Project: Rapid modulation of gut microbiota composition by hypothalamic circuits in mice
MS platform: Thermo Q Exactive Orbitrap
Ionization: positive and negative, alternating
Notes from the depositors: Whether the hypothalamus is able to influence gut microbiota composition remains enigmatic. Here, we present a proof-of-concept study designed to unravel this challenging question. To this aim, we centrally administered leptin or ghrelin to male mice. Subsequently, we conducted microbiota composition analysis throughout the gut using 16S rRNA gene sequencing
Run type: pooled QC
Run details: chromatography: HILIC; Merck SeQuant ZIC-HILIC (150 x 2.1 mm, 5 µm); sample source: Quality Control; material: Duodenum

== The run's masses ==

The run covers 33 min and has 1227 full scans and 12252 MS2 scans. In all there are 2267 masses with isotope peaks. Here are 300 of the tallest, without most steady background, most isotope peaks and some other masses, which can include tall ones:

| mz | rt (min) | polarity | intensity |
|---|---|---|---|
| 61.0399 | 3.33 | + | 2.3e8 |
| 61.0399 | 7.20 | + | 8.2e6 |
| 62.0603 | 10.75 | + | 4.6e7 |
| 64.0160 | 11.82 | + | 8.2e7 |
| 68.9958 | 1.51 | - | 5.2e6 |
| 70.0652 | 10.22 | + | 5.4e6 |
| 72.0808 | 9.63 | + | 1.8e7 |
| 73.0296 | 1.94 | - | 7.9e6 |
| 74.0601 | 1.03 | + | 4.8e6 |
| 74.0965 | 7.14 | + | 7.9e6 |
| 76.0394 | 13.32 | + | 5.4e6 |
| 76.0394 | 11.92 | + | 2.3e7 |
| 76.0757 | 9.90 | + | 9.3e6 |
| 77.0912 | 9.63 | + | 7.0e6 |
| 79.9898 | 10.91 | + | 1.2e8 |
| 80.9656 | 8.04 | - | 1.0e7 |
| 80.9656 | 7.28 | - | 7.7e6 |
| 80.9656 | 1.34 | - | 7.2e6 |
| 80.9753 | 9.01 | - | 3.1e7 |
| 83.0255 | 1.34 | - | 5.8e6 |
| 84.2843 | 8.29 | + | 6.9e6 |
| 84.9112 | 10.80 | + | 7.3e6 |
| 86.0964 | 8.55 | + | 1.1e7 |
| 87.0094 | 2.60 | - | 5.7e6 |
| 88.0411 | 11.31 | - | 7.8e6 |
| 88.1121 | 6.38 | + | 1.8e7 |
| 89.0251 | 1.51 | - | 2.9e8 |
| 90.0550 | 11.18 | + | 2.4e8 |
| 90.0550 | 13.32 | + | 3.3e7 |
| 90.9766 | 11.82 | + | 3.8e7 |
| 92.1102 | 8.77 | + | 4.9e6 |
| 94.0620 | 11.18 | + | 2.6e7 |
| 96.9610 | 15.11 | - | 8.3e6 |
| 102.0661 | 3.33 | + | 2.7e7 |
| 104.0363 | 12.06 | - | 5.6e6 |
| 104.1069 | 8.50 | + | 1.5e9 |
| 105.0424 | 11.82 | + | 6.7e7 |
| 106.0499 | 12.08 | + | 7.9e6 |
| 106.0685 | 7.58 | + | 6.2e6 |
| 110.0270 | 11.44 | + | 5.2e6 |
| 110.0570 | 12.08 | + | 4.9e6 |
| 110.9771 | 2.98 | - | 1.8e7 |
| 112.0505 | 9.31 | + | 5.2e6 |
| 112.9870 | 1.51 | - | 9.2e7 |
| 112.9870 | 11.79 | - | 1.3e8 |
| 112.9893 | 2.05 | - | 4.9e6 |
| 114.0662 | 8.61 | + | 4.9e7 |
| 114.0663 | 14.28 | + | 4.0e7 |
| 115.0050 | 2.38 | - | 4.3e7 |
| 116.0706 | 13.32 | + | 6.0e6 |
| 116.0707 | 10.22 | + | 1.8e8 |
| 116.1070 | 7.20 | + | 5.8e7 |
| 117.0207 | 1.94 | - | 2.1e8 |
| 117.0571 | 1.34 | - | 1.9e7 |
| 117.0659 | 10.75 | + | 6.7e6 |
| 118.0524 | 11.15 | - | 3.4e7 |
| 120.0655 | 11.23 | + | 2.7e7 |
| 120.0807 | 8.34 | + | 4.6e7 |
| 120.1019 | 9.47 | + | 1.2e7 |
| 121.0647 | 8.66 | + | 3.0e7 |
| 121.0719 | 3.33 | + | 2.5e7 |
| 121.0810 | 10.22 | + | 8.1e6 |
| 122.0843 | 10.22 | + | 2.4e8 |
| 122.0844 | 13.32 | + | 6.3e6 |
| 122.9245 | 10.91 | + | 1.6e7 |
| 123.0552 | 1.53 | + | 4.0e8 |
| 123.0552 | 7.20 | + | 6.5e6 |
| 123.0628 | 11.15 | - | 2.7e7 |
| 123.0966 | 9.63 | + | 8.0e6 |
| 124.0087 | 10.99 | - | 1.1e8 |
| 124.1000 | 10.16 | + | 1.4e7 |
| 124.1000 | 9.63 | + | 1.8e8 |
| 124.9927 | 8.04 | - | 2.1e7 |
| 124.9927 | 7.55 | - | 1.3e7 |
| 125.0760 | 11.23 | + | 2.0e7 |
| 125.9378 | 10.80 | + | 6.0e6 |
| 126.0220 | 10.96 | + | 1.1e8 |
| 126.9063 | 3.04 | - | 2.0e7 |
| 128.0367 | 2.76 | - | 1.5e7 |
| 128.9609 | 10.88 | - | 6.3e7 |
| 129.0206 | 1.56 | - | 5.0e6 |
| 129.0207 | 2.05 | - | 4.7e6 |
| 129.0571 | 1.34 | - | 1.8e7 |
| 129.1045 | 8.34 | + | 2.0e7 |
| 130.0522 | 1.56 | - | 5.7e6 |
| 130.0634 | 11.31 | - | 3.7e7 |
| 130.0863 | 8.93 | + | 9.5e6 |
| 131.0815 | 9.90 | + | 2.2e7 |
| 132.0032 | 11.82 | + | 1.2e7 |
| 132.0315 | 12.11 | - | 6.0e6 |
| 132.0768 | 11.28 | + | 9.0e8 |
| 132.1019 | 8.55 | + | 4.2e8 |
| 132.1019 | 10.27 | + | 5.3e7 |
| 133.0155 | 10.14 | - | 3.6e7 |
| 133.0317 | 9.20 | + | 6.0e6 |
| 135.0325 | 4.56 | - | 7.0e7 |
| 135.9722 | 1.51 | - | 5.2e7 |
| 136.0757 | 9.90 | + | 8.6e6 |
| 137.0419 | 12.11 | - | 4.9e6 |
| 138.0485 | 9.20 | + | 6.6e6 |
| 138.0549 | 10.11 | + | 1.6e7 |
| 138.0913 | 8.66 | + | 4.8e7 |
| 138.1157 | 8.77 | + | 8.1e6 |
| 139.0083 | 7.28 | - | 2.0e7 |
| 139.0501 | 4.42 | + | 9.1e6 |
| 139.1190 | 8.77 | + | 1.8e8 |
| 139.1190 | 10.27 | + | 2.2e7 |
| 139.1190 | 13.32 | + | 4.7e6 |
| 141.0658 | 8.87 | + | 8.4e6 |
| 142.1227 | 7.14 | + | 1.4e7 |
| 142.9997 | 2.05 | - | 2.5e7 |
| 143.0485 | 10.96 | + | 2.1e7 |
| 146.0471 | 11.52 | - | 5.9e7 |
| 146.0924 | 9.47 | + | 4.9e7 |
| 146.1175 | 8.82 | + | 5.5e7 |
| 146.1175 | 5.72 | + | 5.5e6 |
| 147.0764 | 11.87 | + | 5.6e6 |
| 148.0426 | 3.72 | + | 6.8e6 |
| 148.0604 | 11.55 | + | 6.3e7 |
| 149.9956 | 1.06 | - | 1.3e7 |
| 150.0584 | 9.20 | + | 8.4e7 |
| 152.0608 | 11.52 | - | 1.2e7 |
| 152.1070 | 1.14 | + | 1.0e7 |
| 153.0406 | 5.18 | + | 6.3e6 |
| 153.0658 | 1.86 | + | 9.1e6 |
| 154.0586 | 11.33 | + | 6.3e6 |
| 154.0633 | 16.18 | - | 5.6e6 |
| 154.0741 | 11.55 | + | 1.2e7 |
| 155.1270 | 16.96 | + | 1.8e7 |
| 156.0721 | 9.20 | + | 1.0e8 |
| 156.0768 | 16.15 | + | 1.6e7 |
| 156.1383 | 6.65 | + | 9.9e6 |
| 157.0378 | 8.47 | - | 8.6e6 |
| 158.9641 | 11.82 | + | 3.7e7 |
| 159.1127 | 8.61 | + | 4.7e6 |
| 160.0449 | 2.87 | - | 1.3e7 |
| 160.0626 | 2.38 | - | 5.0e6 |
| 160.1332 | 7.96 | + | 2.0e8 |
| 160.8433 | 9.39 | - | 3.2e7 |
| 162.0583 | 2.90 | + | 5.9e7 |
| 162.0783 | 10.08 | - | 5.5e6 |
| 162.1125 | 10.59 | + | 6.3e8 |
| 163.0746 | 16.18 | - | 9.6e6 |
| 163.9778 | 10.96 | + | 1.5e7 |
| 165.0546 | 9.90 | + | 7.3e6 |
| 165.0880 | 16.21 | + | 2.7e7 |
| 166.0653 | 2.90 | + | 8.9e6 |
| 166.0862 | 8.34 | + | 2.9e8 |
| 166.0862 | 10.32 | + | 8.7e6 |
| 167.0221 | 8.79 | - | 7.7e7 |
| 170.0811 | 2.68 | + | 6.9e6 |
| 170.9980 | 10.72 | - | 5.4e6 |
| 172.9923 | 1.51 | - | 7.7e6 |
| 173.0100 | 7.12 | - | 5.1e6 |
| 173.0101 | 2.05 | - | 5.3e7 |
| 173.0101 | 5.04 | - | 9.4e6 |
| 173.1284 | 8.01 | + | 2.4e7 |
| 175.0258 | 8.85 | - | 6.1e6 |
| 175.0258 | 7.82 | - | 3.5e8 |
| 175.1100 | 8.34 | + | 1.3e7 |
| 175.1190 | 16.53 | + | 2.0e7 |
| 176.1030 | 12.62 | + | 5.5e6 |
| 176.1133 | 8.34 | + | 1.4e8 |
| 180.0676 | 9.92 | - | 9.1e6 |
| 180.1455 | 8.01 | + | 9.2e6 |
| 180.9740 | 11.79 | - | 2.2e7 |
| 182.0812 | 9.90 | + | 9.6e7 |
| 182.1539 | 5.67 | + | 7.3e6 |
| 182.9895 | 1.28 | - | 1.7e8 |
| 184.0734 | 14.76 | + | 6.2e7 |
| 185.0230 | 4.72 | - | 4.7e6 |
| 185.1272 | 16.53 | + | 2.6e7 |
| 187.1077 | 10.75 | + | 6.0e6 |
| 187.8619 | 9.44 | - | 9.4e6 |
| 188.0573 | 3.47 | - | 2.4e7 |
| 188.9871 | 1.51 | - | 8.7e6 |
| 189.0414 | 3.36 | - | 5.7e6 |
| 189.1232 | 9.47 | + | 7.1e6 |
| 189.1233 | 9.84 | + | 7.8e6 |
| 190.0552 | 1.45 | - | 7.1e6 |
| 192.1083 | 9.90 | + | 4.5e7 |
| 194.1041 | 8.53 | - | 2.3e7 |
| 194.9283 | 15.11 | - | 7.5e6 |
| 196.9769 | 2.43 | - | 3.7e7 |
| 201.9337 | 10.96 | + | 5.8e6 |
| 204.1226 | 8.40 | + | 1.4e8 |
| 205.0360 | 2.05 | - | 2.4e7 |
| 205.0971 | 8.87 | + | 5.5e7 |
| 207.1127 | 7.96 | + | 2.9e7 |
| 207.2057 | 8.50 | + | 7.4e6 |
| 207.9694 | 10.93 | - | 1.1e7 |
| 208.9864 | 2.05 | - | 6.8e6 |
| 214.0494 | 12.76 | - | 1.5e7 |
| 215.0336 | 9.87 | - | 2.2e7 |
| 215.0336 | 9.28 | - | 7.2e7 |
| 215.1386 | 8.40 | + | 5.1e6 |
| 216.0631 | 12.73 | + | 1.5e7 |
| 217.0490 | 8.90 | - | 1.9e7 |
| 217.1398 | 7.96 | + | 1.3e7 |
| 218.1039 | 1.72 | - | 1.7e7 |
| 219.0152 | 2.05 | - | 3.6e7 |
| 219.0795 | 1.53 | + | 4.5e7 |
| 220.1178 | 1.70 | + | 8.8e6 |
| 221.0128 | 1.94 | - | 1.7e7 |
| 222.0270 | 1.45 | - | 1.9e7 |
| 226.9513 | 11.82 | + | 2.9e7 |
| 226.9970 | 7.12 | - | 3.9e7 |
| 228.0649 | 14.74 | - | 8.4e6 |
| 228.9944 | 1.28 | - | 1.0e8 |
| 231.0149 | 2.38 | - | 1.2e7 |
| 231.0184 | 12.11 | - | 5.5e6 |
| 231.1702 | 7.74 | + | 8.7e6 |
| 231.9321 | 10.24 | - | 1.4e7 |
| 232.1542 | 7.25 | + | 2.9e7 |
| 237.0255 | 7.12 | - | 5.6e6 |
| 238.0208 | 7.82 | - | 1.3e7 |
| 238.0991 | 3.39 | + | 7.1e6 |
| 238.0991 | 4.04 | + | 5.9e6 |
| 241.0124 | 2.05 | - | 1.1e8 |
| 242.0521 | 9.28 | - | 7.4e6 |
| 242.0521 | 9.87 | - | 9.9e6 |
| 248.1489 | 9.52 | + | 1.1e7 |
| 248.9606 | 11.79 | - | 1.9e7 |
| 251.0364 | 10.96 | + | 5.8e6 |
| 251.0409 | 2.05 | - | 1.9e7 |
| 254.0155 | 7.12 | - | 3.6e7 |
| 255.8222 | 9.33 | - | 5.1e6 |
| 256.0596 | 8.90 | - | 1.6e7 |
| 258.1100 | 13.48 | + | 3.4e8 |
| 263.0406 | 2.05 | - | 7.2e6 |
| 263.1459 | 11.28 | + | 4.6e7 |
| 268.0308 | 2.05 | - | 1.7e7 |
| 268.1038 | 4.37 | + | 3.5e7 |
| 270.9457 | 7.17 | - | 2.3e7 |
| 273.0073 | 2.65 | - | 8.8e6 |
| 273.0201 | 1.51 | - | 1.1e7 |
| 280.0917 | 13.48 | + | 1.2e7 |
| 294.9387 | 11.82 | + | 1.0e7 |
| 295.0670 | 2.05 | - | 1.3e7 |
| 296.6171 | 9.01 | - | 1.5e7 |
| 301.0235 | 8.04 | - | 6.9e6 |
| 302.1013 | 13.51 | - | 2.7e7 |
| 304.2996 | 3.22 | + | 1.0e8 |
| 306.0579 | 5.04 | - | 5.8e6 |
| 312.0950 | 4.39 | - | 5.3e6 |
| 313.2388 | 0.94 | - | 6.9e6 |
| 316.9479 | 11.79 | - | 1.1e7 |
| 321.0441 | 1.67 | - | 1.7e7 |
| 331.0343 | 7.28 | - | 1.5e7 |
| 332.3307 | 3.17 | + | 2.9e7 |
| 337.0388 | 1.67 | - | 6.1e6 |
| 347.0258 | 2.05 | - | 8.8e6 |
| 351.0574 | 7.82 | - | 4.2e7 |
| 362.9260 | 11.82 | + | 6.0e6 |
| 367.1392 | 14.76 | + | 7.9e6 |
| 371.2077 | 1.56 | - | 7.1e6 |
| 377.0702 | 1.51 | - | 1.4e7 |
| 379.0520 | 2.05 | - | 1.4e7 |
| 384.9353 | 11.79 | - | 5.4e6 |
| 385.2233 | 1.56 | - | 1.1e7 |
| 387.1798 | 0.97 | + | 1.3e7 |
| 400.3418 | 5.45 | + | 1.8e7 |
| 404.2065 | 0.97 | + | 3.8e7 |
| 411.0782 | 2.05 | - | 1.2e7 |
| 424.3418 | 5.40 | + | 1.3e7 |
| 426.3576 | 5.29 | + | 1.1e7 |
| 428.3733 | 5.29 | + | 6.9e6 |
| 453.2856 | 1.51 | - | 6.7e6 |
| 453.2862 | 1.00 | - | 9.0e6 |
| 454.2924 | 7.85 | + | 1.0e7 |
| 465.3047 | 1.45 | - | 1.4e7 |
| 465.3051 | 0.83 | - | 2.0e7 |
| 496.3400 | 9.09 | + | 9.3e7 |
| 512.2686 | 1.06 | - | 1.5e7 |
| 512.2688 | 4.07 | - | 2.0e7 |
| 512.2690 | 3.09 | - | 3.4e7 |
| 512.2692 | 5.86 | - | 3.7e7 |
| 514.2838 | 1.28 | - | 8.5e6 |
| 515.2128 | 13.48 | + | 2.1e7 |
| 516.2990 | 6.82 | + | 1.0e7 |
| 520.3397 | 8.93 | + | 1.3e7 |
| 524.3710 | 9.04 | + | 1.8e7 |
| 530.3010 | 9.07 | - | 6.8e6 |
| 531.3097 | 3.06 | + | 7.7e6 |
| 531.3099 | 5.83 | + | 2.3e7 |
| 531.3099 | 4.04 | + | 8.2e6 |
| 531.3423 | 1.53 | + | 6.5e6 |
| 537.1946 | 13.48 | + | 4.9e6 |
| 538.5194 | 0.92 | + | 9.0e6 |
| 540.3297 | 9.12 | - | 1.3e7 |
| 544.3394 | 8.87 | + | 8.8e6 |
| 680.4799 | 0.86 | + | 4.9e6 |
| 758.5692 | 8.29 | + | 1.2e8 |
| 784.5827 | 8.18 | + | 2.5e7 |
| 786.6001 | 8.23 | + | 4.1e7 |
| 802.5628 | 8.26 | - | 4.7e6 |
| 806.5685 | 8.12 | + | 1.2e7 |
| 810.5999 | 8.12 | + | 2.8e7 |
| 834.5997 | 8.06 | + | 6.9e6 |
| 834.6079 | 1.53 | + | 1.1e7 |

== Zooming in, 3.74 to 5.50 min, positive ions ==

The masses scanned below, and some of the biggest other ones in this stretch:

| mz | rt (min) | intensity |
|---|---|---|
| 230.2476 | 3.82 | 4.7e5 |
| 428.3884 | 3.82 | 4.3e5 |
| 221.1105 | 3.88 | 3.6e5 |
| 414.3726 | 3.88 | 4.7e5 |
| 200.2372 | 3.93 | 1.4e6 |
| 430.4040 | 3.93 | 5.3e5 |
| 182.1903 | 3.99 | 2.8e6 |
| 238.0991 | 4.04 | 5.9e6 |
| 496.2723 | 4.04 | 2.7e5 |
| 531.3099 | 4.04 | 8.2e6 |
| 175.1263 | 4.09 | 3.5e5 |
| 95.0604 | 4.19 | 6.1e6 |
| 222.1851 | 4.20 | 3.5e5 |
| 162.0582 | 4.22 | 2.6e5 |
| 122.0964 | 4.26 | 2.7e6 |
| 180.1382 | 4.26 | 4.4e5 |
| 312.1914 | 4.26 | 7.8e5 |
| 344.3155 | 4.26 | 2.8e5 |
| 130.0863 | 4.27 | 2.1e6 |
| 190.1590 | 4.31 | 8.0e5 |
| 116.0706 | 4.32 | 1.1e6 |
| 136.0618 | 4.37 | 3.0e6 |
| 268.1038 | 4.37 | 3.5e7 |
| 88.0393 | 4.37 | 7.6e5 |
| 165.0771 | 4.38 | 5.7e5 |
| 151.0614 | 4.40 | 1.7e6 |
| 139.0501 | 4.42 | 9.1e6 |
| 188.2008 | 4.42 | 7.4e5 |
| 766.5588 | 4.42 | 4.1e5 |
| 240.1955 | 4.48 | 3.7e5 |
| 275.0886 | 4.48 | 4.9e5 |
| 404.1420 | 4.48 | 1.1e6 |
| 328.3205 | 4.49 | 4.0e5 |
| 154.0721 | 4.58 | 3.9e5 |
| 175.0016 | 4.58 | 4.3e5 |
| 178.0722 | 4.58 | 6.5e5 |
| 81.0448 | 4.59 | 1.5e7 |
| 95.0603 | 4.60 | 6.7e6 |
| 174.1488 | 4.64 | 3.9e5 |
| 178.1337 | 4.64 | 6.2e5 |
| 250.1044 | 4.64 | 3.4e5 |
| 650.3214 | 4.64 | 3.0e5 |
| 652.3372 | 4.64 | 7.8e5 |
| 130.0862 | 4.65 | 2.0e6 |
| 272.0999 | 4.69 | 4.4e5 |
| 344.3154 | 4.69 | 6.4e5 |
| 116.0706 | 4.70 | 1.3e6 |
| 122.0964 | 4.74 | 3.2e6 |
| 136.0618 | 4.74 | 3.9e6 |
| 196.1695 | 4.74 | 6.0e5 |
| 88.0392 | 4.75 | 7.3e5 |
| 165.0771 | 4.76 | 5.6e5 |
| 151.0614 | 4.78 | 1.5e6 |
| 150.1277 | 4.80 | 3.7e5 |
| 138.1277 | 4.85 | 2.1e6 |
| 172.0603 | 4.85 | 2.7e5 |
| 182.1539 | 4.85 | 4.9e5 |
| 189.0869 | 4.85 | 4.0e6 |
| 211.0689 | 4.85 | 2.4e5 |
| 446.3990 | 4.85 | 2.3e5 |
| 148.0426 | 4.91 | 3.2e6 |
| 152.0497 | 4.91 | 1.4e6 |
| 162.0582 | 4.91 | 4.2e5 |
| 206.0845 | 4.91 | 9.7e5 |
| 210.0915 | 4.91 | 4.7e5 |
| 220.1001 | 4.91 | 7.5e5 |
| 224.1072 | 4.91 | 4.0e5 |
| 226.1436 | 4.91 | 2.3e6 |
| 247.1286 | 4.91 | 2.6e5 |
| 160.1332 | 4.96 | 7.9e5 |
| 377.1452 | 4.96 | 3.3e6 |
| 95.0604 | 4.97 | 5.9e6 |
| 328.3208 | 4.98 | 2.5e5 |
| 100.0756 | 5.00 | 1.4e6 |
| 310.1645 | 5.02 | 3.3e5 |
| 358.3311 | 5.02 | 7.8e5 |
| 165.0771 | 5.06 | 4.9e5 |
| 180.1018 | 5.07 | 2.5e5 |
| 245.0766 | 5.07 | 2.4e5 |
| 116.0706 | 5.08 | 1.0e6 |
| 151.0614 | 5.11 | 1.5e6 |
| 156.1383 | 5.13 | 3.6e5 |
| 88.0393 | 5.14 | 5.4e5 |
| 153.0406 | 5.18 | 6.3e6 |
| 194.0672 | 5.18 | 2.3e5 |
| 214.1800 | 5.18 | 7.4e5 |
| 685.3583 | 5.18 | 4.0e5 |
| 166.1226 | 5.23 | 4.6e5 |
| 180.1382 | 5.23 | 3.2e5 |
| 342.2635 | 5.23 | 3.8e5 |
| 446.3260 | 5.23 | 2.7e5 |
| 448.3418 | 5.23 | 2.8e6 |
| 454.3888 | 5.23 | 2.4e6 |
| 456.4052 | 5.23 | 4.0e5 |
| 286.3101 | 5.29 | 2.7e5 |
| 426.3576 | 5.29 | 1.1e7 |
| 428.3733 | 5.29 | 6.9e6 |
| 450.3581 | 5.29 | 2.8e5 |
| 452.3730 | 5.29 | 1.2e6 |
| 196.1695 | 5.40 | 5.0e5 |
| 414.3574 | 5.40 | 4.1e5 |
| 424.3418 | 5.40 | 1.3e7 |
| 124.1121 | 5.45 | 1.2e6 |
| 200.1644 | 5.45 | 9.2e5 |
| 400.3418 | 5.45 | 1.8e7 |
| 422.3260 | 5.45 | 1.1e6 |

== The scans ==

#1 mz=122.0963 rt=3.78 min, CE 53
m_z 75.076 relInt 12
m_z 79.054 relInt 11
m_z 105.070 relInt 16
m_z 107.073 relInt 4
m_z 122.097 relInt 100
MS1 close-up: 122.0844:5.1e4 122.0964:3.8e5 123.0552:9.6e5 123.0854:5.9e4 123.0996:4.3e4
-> Ion formula C8H12N+; adduct and structure open.
Fragment ions:
- 79.054: C6H7+
- 105.070: C8H9+
- 122.097: C8H12N+ precursor

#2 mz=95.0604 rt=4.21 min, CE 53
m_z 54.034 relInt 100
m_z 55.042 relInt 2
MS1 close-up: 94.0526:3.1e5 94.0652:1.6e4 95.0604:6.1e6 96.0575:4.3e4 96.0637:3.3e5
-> Ion formula C5H7N2+; adduct and structure open.
Fragment ions:
- 54.034: C3H4N+

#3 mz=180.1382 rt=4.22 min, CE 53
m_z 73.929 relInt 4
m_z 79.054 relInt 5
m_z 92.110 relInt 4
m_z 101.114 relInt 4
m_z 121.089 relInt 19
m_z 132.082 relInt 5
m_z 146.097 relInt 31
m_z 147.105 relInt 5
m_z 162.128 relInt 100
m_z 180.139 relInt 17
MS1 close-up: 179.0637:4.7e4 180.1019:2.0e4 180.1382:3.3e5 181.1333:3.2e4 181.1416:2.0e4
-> Ion formula C11H18NO+; adduct and structure open.
Fragment ions:
- 79.054: C6H7+
- 121.089: C8H11N+•
- 132.082: C9H10N+
- 146.097: C10H12N+
- 162.128: C11H16N+
- 180.139: C11H18NO+ precursor

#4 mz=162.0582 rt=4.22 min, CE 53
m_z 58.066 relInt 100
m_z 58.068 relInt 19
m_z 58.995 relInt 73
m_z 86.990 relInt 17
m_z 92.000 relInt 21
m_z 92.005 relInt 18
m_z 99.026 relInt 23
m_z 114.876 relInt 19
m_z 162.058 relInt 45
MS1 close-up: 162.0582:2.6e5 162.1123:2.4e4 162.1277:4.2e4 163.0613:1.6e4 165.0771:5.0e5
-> Ion formula C6H12NO2S+; adduct and structure open. Likely class: Carboxylic acids and derivatives.
Fragment ions:
- 58.066: C3H8N+
- 58.995: C2H3S+
- 86.990: C3H3OS+
- 99.026: C5H7S+
- 162.058: C6H12NO2S+ precursor

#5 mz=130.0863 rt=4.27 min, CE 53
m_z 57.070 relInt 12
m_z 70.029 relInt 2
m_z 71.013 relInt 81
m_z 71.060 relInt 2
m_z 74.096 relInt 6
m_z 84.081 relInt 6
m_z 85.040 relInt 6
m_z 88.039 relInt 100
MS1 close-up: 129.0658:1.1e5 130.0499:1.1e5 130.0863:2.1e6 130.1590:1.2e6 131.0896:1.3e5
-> Ion C6H12NO2+, likely [M+H]+ of C6H11NO2; structure open.
Ranked candidates for C6H11NO2 [M+H]+:
- CC(C)NC(=O)C=CO (in silico) (0.09)
- 3-propoxyprop-2-enamide, CCCOC=CC(N)=O (0.03)
- 3-hydroxy-N-propylprop-2-enamide, CCCNC(=O)C=CO (0.03)
- something else (0.85)
Fragment ions:
- 57.070: C4H9+
- 71.013: C3H3O2+
- 74.096: C4H12N+
- 84.081: C5H10N+
- 88.039: C3H6NO2+

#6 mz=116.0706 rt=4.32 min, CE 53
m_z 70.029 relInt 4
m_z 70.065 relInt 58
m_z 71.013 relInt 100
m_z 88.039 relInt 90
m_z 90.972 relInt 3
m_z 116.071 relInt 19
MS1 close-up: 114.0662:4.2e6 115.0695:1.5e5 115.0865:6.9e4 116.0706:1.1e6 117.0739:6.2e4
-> Ion C5H10NO2+, likely [M+H]+ of C5H9NO2; structure open.
Fragment ions:
- 70.029: C3H4NO+
- 70.065: C4H8N+
- 71.013: C3H3O2+
- 88.039: C3H6NO2+
- 116.071: C5H10NO2+ precursor

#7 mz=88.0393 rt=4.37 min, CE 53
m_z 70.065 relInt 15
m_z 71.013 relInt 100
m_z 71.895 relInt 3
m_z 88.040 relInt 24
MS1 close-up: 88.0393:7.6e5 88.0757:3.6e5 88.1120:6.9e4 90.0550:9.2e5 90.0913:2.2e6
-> Ion formula C3H6NO2+; adduct and structure open.
Fragment ions:
- 71.013: C3H3O2+
- 88.040: C3H6NO2+ precursor

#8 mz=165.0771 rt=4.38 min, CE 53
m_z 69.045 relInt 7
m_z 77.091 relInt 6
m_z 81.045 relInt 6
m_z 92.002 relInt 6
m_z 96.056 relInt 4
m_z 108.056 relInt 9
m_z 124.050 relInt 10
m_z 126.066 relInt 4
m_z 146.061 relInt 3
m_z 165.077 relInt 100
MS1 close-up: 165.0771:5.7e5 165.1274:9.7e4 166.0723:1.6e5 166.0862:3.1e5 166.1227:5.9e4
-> Ion formula C7H9N4O+; adduct and structure open. Likely class: Imidazopyrimidines.
Fragment ions:
- 69.045: C3H5N2+
- 81.045: C4H5N2+
- 96.056: C4H6N3+
- 108.056: C5H6N3+
- 124.050: C5H6N3O+
- 126.066: C5H8N3O+
- 165.077: C7H9N4O+ precursor

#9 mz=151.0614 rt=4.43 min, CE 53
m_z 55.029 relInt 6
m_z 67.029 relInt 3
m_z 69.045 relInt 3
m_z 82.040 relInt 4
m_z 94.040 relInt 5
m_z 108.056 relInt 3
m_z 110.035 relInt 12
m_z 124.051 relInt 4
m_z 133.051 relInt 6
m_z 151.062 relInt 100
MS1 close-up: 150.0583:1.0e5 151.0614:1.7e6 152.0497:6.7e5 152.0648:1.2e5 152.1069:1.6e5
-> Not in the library, but it fragments like Hypoxanthine (O=c1[nH]cnc2[nH]cnc12) offset by +14.0157 = +CH2. 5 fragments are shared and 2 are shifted. Likely C6H6N4O, observed as [M+H]+. Treat the relationship as a lead only.
Fragment ions:
- 55.029: C2H3N2+
- 67.029: C3H3N2+
- 69.045: C3H5N2+
- 82.040: C3H4N3+
- 94.040: C4H4N3+
- 108.056: C5H6N3+
- 110.035: C4H4N3O+
- 124.051: C5H6N3O+
- 133.051: C6H5N4+
- 151.062: C6H7N4O+ precursor

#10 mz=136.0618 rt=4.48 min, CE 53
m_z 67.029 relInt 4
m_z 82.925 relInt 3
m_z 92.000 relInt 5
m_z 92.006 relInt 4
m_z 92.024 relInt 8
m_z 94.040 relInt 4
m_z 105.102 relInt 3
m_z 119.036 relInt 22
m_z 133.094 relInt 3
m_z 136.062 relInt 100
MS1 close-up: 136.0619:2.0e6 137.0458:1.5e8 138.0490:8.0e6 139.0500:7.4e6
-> Ion formula C5H6N5+; adduct and structure open. Likely class: Imidazopyrimidines.
Fragment ions:
- 67.029: C3H3N2+
- 92.024: C4H2N3+
- 94.040: C4H4N3+
- 119.036: C5H3N4+
- 136.062: C5H6N5+ precursor

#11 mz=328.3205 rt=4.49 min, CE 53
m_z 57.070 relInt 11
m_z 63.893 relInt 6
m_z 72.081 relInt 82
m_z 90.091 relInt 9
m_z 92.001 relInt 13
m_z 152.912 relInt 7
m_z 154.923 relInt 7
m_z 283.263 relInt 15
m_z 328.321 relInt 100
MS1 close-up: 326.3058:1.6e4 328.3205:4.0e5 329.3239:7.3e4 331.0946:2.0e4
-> Ion C20H42NO2+, likely [M+H]+ of C20H41NO2; structure open.
Ranked candidates for C20H41NO2 [M+H]+:
- 2-(dimethylamino)ethyl hexadecanoate, CCCCCCCCCCCCCCCC(=O)OCCN(C)C (0.16)
- 1-(dimethylamino)ethyl hexadecanoate, CCCCCCCCCCCCCCCC(=O)OC(C)N(C)C (0.09)
- something else (0.75)
Fragment ions:
- 57.070: C4H9+
- 72.081: C4H10N+
- 90.091: C4H12NO+
- 283.263: C18H35O2+
- 328.321: C20H42NO2+ precursor

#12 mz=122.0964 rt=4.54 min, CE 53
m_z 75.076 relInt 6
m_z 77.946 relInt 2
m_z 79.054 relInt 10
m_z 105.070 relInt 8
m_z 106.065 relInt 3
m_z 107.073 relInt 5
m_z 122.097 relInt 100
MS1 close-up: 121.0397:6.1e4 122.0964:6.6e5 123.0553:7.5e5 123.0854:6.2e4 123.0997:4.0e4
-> Ion C8H12N+, likely [M+H]+ of C8H11N; structure open.
Ranked candidates for C8H11N [M+H]+:
- 2,4,6-Trimethylpyridine, Cc1cc(C)nc(C)c1 (0.35)
- 3,5-Xylidine, Cc1cc(C)cc(N)c1 (0.04)
- 2,3,6-trimethylpyridine, Cc1ccc(C)c(C)n1 (0.03)
- something else (0.58)
Fragment ions:
- 79.054: C6H7+
- 105.070: C8H9+
- 106.065: C7H8N+
- 107.073: C7H9N+•
- 122.097: C8H12N+ precursor

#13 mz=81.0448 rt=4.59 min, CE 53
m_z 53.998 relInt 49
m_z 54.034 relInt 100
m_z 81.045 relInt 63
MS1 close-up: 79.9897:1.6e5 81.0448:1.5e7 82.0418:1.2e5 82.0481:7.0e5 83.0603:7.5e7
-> Ion C4H5N2+, likely [M+H]+ of C4H4N2; structure open.
Fragment ions:
- 54.034: C3H4N+
- 81.045: C4H5N2+ precursor

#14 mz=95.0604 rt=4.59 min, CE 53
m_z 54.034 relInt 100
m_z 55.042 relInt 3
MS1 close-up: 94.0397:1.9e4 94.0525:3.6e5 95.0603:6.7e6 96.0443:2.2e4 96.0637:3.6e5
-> Ion formula C5H7N2+; adduct and structure open.
Fragment ions:
- 54.034: C3H4N+

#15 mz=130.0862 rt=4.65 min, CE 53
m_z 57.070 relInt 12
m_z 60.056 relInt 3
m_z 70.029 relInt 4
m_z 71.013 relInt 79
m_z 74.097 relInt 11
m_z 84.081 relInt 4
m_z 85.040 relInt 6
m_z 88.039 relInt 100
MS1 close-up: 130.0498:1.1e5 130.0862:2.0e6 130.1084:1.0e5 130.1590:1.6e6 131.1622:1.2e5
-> Ion C6H12NO2+, likely [M+H]+ of C6H11NO2; structure open.
Ranked candidates for C6H11NO2 [M+H]+:
- CC(C)NC(=O)C=CO (in silico) (0.09)
- 3-propoxyprop-2-enamide, CCCOC=CC(N)=O (0.03)
- 3-hydroxy-N-propylprop-2-enamide, CCCNC(=O)C=CO (0.03)
- something else (0.85)
Fragment ions:
- 57.070: C4H9+
- 71.013: C3H3O2+
- 74.097: C4H12N+
- 88.039: C3H6NO2+

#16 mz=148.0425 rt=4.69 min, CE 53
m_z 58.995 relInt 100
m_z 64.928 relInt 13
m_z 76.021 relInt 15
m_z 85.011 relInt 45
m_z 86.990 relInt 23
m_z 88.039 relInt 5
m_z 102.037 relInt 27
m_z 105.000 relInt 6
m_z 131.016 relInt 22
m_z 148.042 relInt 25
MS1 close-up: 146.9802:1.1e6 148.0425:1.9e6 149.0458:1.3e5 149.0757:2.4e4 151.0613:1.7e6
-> Ion formula C5H10NO2S+; adduct and structure open.
Fragment ions:
- 58.995: C2H3S+
- 76.021: C2H6NS+
- 85.011: C4H5S+
- 86.990: C3H3OS+
- 88.039: C3H6NO2+
- 102.037: C4H8NS+
- 105.000: C3H5O2S+
- 131.016: C5H7O2S+
- 148.042: C5H10NO2S+ precursor

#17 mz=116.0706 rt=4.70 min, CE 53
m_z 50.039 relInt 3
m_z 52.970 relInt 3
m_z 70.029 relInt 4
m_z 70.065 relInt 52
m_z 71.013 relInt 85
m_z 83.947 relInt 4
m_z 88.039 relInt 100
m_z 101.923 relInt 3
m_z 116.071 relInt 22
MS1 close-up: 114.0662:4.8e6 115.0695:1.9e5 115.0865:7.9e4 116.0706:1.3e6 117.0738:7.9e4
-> Ion C5H10NO2+, likely [M+H]+ of C5H9NO2; structure open.
Fragment ions:
- 70.029: C3H4NO+
- 70.065: C4H8N+
- 71.013: C3H3O2+
- 88.039: C3H6NO2+
- 116.071: C5H10NO2+ precursor

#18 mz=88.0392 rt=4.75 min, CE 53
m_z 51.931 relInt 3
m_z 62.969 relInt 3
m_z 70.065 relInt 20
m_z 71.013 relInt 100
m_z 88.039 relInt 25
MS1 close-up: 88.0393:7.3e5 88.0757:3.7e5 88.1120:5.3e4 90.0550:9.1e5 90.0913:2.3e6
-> Ion formula C3H6NO2+; adduct and structure open.
Fragment ions:
- 71.013: C3H3O2+
- 88.039: C3H6NO2+ precursor

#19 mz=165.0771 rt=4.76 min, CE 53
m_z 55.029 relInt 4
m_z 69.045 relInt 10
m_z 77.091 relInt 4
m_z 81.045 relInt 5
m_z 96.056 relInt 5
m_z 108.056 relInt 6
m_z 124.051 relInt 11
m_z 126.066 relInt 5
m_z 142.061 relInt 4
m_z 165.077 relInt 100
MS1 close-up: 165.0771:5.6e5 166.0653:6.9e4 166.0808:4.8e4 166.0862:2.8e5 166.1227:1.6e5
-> Ion formula C7H9N4O+; adduct and structure open.
Fragment ions:
- 55.029: C2H3N2+
- 69.045: C3H5N2+
- 81.045: C4H5N2+
- 96.056: C4H6N3+
- 108.056: C5H6N3+
- 124.051: C5H6N3O+
- 126.066: C5H8N3O+
- 165.077: C7H9N4O+ precursor

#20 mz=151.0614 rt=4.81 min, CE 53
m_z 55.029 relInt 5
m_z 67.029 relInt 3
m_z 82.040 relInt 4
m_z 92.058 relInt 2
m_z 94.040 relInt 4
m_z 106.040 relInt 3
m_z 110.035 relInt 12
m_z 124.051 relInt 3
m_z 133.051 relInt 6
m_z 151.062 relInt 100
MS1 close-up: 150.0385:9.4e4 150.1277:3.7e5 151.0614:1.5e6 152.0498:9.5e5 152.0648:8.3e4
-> Ion formula C6H7N4O+; adduct and structure open. Likely class: Imidazopyrimidines.
Fragment ions:
- 55.029: C2H3N2+
- 67.029: C3H3N2+
- 82.040: C3H4N3+
- 94.040: C4H4N3+
- 106.040: C5H4N3+
- 110.035: C4H4N3O+
- 124.051: C5H6N3O+
- 133.051: C6H5N4+
- 151.062: C6H7N4O+ precursor

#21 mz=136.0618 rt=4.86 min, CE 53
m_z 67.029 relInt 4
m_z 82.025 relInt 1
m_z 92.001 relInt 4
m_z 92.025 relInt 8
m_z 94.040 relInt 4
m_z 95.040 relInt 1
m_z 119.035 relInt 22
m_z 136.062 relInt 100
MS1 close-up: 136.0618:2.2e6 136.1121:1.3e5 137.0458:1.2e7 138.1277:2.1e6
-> Ion formula C5H6N5+; adduct and structure open. Likely class: Imidazopyrimidines.
Fragment ions:
- 67.029: C3H3N2+
- 92.025: C4H2N3+
- 94.040: C4H4N3+
- 119.035: C5H3N4+
- 136.062: C5H6N5+ precursor

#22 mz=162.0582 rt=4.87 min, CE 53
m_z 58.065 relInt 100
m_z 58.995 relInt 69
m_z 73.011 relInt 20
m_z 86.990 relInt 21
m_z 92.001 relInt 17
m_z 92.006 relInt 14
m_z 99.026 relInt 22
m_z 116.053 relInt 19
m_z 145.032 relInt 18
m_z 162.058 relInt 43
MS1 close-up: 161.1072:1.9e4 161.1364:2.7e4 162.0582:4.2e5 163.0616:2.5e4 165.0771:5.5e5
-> Ion formula C6H12NO2S+; adduct and structure open.
Fragment ions:
- 58.065: C3H8N+
- 58.995: C2H3S+
- 73.011: C3H5S+
- 86.990: C3H3OS+
- 99.026: C5H7S+
- 116.053: C5H10NS+
- 145.032: C6H9O2S+
- 162.058: C6H12NO2S+ precursor

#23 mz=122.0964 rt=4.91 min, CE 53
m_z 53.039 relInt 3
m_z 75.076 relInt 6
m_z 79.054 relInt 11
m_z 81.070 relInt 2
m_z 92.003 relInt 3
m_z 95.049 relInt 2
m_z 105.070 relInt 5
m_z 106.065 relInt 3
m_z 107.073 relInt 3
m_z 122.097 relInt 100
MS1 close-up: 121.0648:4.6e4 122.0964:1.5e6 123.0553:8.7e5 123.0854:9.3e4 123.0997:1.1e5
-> Ion C8H12N+, likely [M+H]+ of C8H11N; structure open.
Ranked candidates for C8H11N [M+H]+:
- 2,4,6-Trimethylpyridine, Cc1cc(C)nc(C)c1 (0.35)
- 3,5-Xylidine, Cc1cc(C)cc(N)c1 (0.04)
- 2,3,6-trimethylpyridine, Cc1ccc(C)c(C)n1 (0.03)
- something else (0.58)
Fragment ions:
- 53.039: C4H5+
- 79.054: C6H7+
- 81.070: C6H9+
- 105.070: C8H9+
- 106.065: C7H8N+
- 107.073: C7H9N+•
- 122.097: C8H12N+ precursor

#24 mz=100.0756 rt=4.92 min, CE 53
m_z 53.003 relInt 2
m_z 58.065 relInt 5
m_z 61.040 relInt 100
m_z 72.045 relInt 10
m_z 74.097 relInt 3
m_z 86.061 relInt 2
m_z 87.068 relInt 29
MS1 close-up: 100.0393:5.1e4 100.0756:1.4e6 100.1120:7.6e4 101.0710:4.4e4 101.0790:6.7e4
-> Ion C5H10NO+, likely [M+H]+ of C5H9NO; structure open. Some main peaks are unassigned, so the spectrum may be mixed.

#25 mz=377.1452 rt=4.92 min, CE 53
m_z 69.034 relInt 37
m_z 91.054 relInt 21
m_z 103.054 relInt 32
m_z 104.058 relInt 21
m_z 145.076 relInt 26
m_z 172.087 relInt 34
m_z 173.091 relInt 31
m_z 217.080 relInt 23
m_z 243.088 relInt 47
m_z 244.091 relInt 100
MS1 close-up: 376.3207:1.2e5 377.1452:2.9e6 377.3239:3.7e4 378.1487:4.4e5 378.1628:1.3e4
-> Ion formula C17H21N4O6+; adduct and structure open.
Fragment ions:
- 69.034: C4H5O+
- 91.054: C7H7+
- 103.054: C8H7+
- 145.076: C9H9N2+
- 172.087: C10H10N3+
- 243.088: C12H11N4O2+

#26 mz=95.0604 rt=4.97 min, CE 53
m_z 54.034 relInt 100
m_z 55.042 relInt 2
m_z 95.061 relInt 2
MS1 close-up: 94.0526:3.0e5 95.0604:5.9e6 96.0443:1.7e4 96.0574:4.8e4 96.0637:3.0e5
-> Ion formula C5H7N2+; adduct and structure open.
Fragment ions:
- 54.034: C3H4N+
- 95.061: C5H7N2+ precursor

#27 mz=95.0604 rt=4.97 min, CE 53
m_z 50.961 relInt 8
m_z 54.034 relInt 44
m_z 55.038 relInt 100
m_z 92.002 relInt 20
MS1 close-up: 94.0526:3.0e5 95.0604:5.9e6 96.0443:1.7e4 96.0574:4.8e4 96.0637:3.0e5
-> Ion formula C5H7N2+; adduct and structure open. Some main peaks are unassigned, so the spectrum may be mixed.

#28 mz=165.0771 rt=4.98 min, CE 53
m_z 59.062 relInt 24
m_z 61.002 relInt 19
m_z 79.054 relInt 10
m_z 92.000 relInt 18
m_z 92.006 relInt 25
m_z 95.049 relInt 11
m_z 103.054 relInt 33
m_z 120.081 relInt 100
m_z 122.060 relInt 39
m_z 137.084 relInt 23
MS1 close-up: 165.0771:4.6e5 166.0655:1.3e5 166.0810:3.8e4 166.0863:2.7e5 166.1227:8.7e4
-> Ion formula C7H9N4O+; adduct and structure open. This scan alone may not settle the call. Some main peaks are unassigned, so the spectrum may be mixed.

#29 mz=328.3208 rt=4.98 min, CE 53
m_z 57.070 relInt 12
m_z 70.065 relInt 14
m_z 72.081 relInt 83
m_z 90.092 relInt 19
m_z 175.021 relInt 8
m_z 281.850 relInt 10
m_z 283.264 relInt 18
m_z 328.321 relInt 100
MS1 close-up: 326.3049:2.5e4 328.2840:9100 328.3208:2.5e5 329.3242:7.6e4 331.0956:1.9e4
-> Ion C20H42NO2+, likely [M+H]+ of C20H41NO2; structure open. Likely class: Fatty Acyls.
Ranked candidates for C20H41NO2 [M+H]+:
- 2-(dimethylamino)ethyl hexadecanoate, CCCCCCCCCCCCCCCC(=O)OCCN(C)C (0.16)
- 1-(dimethylamino)ethyl hexadecanoate, CCCCCCCCCCCCCCCC(=O)OC(C)N(C)C (0.09)
- something else (0.75)
Fragment ions:
- 57.070: C4H9+
- 70.065: C4H8N+
- 72.081: C4H10N+
- 90.092: C4H12NO+
- 283.264: C18H35O2+
- 328.321: C20H42NO2+ precursor

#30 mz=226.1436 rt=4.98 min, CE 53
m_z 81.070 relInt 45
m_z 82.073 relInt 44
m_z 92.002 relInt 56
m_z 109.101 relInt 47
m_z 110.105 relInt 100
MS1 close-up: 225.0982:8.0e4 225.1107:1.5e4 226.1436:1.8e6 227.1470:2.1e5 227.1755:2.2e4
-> Ion formula C12H20NO3+; adduct and structure open. This scan alone may not settle the call. Some main peaks are unassigned, so the spectrum may be mixed.

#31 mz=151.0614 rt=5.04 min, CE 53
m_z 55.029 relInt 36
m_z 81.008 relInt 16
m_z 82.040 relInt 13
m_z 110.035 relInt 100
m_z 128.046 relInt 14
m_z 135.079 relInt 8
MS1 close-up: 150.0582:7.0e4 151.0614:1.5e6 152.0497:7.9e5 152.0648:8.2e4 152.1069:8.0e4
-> Ion formula C6H7N4O+; adduct and structure open.
Fragment ions:
- 55.029: C2H3N2+
- 81.008: C3HN2O+
- 82.040: C3H4N3+
- 110.035: C4H4N3O+

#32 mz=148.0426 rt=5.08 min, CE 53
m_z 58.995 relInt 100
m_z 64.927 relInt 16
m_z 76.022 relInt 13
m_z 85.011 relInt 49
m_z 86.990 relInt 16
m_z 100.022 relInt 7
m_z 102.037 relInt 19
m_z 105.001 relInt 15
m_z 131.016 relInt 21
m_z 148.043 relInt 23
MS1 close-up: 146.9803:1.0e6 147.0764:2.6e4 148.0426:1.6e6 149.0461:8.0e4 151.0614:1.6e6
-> Ion formula C5H10NO2S+; adduct and structure open.
Fragment ions:
- 58.995: C2H3S+
- 76.022: C2H6NS+
- 85.011: C4H5S+
- 86.990: C3H3OS+
- 100.022: C4H6NS+
- 102.037: C4H8NS+
- 105.001: C3H5O2S+
- 131.016: C5H7O2S+
- 148.043: C5H10NO2S+ precursor

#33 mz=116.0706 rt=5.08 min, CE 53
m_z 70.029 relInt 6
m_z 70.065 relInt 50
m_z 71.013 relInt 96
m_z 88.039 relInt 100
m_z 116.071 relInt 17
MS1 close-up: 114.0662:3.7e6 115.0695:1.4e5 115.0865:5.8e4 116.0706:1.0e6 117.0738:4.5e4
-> Ion C5H10NO2+, likely [M+H]+ of C5H9NO2; structure open.
Fragment ions:
- 70.029: C3H4NO+
- 70.065: C4H8N+
- 71.013: C3H3O2+
- 88.039: C3H6NO2+
- 116.071: C5H10NO2+ precursor

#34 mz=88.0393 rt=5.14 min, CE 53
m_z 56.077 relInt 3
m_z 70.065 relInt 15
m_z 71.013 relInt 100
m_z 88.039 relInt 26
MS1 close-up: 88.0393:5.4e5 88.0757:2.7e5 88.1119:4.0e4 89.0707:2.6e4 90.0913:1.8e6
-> Ion formula C3H6NO2+; adduct and structure open.
Fragment ions:
- 71.013: C3H3O2+
- 88.039: C3H6NO2+ precursor

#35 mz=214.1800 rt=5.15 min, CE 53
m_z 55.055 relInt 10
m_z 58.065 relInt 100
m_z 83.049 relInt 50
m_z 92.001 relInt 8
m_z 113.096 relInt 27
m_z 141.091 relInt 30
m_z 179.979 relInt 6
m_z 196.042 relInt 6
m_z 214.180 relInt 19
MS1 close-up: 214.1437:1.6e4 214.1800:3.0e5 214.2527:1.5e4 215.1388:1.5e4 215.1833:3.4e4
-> Ion C12H24NO2+, likely [M+H]+ of C12H23NO2; structure open.
Fragment ions:
- 55.055: C4H7+
- 58.065: C3H8N+
- 83.049: C5H7O+
- 113.096: C7H13O+
- 141.091: C8H13O2+
- 214.180: C12H24NO2+ precursor

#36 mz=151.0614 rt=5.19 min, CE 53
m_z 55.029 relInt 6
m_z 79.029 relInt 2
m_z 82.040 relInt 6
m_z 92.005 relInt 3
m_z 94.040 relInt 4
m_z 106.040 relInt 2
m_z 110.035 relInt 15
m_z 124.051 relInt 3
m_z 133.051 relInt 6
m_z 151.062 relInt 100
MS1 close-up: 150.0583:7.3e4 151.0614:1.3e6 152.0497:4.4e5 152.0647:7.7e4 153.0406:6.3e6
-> Ion formula C6H7N4O+; adduct and structure open.
Fragment ions:
- 55.029: C2H3N2+
- 79.029: C4H3N2+
- 82.040: C3H4N3+
- 94.040: C4H4N3+
- 106.040: C5H4N3+
- 110.035: C4H4N3O+
- 124.051: C5H6N3O+
- 133.051: C6H5N4+
- 151.062: C6H7N4O+ precursor

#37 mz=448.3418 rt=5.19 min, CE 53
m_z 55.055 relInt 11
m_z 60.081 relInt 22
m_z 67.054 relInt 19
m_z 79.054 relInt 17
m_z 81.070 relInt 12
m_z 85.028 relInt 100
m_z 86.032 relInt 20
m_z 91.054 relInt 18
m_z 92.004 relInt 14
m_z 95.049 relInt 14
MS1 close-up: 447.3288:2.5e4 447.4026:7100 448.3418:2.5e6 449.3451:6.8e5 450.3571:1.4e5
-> [M+H]+ of C27H45NO4. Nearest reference: CAR 20:4; the fit is partial.
Fragment ions:
- 55.055: C4H7+
- 60.081: C3H10N+
- 67.054: C5H7+
- 79.054: C6H7+
- 81.070: C6H9+
- 85.028: C4H5O2+
- 91.054: C7H7+

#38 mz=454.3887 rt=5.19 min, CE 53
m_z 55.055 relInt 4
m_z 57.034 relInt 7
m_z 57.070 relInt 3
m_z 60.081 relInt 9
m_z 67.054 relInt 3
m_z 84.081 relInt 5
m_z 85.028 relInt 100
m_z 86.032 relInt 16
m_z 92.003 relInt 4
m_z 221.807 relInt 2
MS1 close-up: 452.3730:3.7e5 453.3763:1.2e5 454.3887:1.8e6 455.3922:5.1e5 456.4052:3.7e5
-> Ion formula C27H52NO4+; adduct and structure open.
Fragment ions:
- 55.055: C4H7+
- 57.034: C3H5O+
- 60.081: C3H10N+
- 84.081: C5H10N+
- 85.028: C4H5O2+

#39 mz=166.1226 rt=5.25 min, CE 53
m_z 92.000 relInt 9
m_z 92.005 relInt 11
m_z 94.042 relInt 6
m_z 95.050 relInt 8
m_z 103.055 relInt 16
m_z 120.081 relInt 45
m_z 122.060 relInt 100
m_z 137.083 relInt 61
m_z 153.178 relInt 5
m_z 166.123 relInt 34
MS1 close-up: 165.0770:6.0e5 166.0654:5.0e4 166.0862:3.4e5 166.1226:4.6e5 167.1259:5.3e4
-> Ion formula C10H16NO+; adduct and structure open.
Fragment ions:
- 95.050: C6H7O+
- 103.055: C8H7+
- 120.081: C8H10N+
- 122.060: C7H8NO+
- 137.083: C8H11NO+•
- 166.123: C10H16NO+ precursor

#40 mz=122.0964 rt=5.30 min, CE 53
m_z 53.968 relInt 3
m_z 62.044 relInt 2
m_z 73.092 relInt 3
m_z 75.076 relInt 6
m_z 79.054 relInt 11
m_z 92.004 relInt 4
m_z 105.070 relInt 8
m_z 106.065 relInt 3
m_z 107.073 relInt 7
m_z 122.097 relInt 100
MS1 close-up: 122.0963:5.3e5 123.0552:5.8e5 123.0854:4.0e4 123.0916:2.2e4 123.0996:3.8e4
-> Ion C8H12N+, likely [M+H]+ of C8H11N; structure open.
Ranked candidates for C8H11N [M+H]+:
- 2,4,6-Trimethylpyridine, Cc1cc(C)nc(C)c1 (0.35)
- 3,5-Xylidine, Cc1cc(C)cc(N)c1 (0.04)
- 2,3,6-trimethylpyridine, Cc1ccc(C)c(C)n1 (0.03)
- something else (0.58)
Fragment ions:
- 79.054: C6H7+
- 105.070: C8H9+
- 106.065: C7H8N+
- 107.073: C7H9N+•
- 122.097: C8H12N+ precursor

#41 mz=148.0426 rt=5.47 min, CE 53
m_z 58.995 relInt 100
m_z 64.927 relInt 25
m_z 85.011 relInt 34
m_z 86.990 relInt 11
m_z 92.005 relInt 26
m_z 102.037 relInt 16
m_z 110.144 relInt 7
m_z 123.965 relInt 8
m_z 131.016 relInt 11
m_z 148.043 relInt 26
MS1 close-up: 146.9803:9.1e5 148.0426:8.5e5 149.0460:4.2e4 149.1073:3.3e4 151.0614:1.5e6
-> Ion formula C5H10NO2S+; adduct and structure open. Likely class: Carboxylic acids and derivatives.
Fragment ions:
- 58.995: C2H3S+
- 85.011: C4H5S+
- 86.990: C3H3OS+
- 102.037: C4H8NS+
- 131.016: C5H7O2S+
- 148.043: C5H10NO2S+ precursor

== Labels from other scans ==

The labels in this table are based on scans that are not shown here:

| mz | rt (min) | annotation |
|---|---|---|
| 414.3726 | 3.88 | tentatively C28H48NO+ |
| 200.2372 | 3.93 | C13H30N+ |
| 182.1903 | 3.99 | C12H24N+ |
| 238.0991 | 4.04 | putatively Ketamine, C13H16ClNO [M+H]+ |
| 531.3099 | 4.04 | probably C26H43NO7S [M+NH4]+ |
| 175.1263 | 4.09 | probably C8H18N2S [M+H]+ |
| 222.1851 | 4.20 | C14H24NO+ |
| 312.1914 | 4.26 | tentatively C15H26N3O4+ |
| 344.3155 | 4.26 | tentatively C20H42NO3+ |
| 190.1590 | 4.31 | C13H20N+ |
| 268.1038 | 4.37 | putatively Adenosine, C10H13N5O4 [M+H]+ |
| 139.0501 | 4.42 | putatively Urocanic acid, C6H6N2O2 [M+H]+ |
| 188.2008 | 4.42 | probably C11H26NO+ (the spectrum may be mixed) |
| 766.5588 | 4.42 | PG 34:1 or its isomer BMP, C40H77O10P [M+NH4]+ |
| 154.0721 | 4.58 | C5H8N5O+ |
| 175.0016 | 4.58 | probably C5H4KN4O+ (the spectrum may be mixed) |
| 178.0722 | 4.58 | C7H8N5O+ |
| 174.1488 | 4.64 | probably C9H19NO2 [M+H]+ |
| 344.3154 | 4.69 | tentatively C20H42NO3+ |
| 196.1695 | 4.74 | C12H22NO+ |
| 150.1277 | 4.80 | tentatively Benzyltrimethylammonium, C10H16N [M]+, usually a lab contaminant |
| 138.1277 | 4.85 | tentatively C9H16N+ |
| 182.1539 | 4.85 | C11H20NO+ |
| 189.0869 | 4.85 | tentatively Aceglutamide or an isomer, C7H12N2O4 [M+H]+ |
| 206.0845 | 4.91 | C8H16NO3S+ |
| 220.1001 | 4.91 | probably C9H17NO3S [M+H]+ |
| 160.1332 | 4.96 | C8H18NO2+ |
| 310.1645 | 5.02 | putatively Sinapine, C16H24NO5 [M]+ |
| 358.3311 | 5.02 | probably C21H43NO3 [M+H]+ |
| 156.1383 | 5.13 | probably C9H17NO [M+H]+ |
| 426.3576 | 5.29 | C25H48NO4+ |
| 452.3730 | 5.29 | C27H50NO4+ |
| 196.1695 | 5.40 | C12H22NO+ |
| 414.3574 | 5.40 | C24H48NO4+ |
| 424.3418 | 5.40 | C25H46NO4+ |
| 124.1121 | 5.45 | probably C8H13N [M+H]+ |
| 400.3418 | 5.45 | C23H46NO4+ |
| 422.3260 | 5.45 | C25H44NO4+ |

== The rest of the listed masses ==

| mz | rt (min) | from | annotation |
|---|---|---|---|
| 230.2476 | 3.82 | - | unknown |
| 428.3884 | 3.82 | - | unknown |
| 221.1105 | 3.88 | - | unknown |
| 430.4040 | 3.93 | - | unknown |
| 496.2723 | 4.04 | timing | probably [M+H-H2O]+ of the molecule that gives 531.3099 (C26H43NO7S) |
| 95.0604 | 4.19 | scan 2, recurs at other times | C5H7N2+ (perhaps background, or a peak's tail) |
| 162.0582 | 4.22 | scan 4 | C6H12NO2S+ |
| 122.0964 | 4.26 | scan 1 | C8H12N+ |
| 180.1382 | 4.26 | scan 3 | C11H18NO+ |
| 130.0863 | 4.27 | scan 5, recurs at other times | probably C6H11NO2 [M+H]+ (perhaps background, or a peak's tail) |
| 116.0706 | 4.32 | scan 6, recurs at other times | probably C5H9NO2 [M+H]+ (perhaps background, or a peak's tail) |
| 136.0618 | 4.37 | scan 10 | C5H6N5+ |
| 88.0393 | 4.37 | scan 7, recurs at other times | C3H6NO2+ (perhaps background, or a peak's tail) |
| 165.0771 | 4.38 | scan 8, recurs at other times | C7H9N4O+ (perhaps background, or a peak's tail) |
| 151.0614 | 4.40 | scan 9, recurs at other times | probably C6H6N4O [M+H]+ (perhaps background, or a peak's tail) |
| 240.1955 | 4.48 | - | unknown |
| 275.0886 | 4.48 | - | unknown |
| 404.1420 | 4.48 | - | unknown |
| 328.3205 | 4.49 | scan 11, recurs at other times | probably C20H41NO2 [M+H]+ (perhaps background, or a peak's tail) |
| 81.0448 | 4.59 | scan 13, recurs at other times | probably C4H4N2 [M+H]+ (perhaps background, or a peak's tail) |
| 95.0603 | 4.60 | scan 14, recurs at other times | C5H7N2+ (perhaps background, or a peak's tail) |
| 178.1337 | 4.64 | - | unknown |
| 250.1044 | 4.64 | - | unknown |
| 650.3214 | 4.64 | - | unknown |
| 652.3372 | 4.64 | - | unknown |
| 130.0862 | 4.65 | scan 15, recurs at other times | probably C6H11NO2 [M+H]+ (perhaps background, or a peak's tail) |
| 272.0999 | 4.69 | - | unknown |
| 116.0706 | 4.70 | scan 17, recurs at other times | probably C5H9NO2 [M+H]+ (perhaps background, or a peak's tail) |
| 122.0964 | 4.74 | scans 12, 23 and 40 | probably C8H11N [M+H]+ |
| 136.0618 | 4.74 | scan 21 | C5H6N5+ |
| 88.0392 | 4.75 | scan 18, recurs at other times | C3H6NO2+ (perhaps background, or a peak's tail) |
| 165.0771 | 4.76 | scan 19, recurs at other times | C7H9N4O+ (perhaps background, or a peak's tail) |
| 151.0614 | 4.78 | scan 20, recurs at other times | C6H7N4O+ (perhaps background, or a peak's tail) |
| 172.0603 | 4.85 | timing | probably [M+H-NH3]+ of the molecule that gives 189.0869 (tentatively Aceglutamide or an isomer) |
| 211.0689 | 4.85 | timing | probably [M+Na]+ of the molecule that gives 189.0869 (tentatively Aceglutamide or an isomer) |
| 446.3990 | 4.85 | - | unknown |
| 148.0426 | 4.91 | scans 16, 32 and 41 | C5H10NO2S+ |
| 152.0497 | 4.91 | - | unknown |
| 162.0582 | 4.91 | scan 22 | C6H12NO2S+ |
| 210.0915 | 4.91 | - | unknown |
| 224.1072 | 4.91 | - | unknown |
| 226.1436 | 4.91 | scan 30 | probably C12H20NO3+ (the spectrum may be mixed) |
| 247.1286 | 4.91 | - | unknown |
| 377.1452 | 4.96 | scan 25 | C17H21N4O6+ |
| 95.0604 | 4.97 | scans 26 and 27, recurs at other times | C5H7N2+ (perhaps background, or a peak's tail) |
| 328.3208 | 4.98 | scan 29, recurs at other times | probably C20H41NO2 [M+H]+ (perhaps background, or a peak's tail) |
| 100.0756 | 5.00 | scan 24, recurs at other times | probably C5H9NO [M+H]+ (the spectrum may be mixed) (perhaps background, or a peak's tail) |
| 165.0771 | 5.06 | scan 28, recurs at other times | probably C7H9N4O+ (the spectrum may be mixed) (perhaps background, or a peak's tail) |
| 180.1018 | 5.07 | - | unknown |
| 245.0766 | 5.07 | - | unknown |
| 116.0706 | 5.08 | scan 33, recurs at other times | probably C5H9NO2 [M+H]+ (perhaps background, or a peak's tail) |
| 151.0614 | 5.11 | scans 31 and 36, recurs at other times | C6H7N4O+ (perhaps background, or a peak's tail) |
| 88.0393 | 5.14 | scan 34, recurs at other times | C3H6NO2+ (perhaps background, or a peak's tail) |
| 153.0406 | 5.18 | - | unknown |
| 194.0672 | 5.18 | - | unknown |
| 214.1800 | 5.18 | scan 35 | probably C12H23NO2 [M+H]+ |
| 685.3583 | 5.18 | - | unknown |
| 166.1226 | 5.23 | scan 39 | C10H16NO+ |
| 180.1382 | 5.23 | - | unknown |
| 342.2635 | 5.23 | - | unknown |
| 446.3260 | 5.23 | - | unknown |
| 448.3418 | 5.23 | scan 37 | tentatively CAR 20:4 or an isomer, C27H45NO4 [M+H]+ |
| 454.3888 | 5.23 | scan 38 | C27H52NO4+ |
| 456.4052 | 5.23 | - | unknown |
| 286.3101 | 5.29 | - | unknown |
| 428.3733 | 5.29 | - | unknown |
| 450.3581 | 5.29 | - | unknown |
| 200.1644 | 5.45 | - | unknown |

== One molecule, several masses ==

- At 4.04 min, 2 masses probably come from one molecule, C26H43NO7S: 531.3099 [M+NH4]+ and 496.2723 [M+H-H2O]+.
- At 4.85 min, 3 masses probably come from one molecule, tentatively Aceglutamide or an isomer (C7H12N2O4): 189.0869 [M+H]+, 211.0689 [M+Na]+ and 172.0603 [M+H-NH3]+.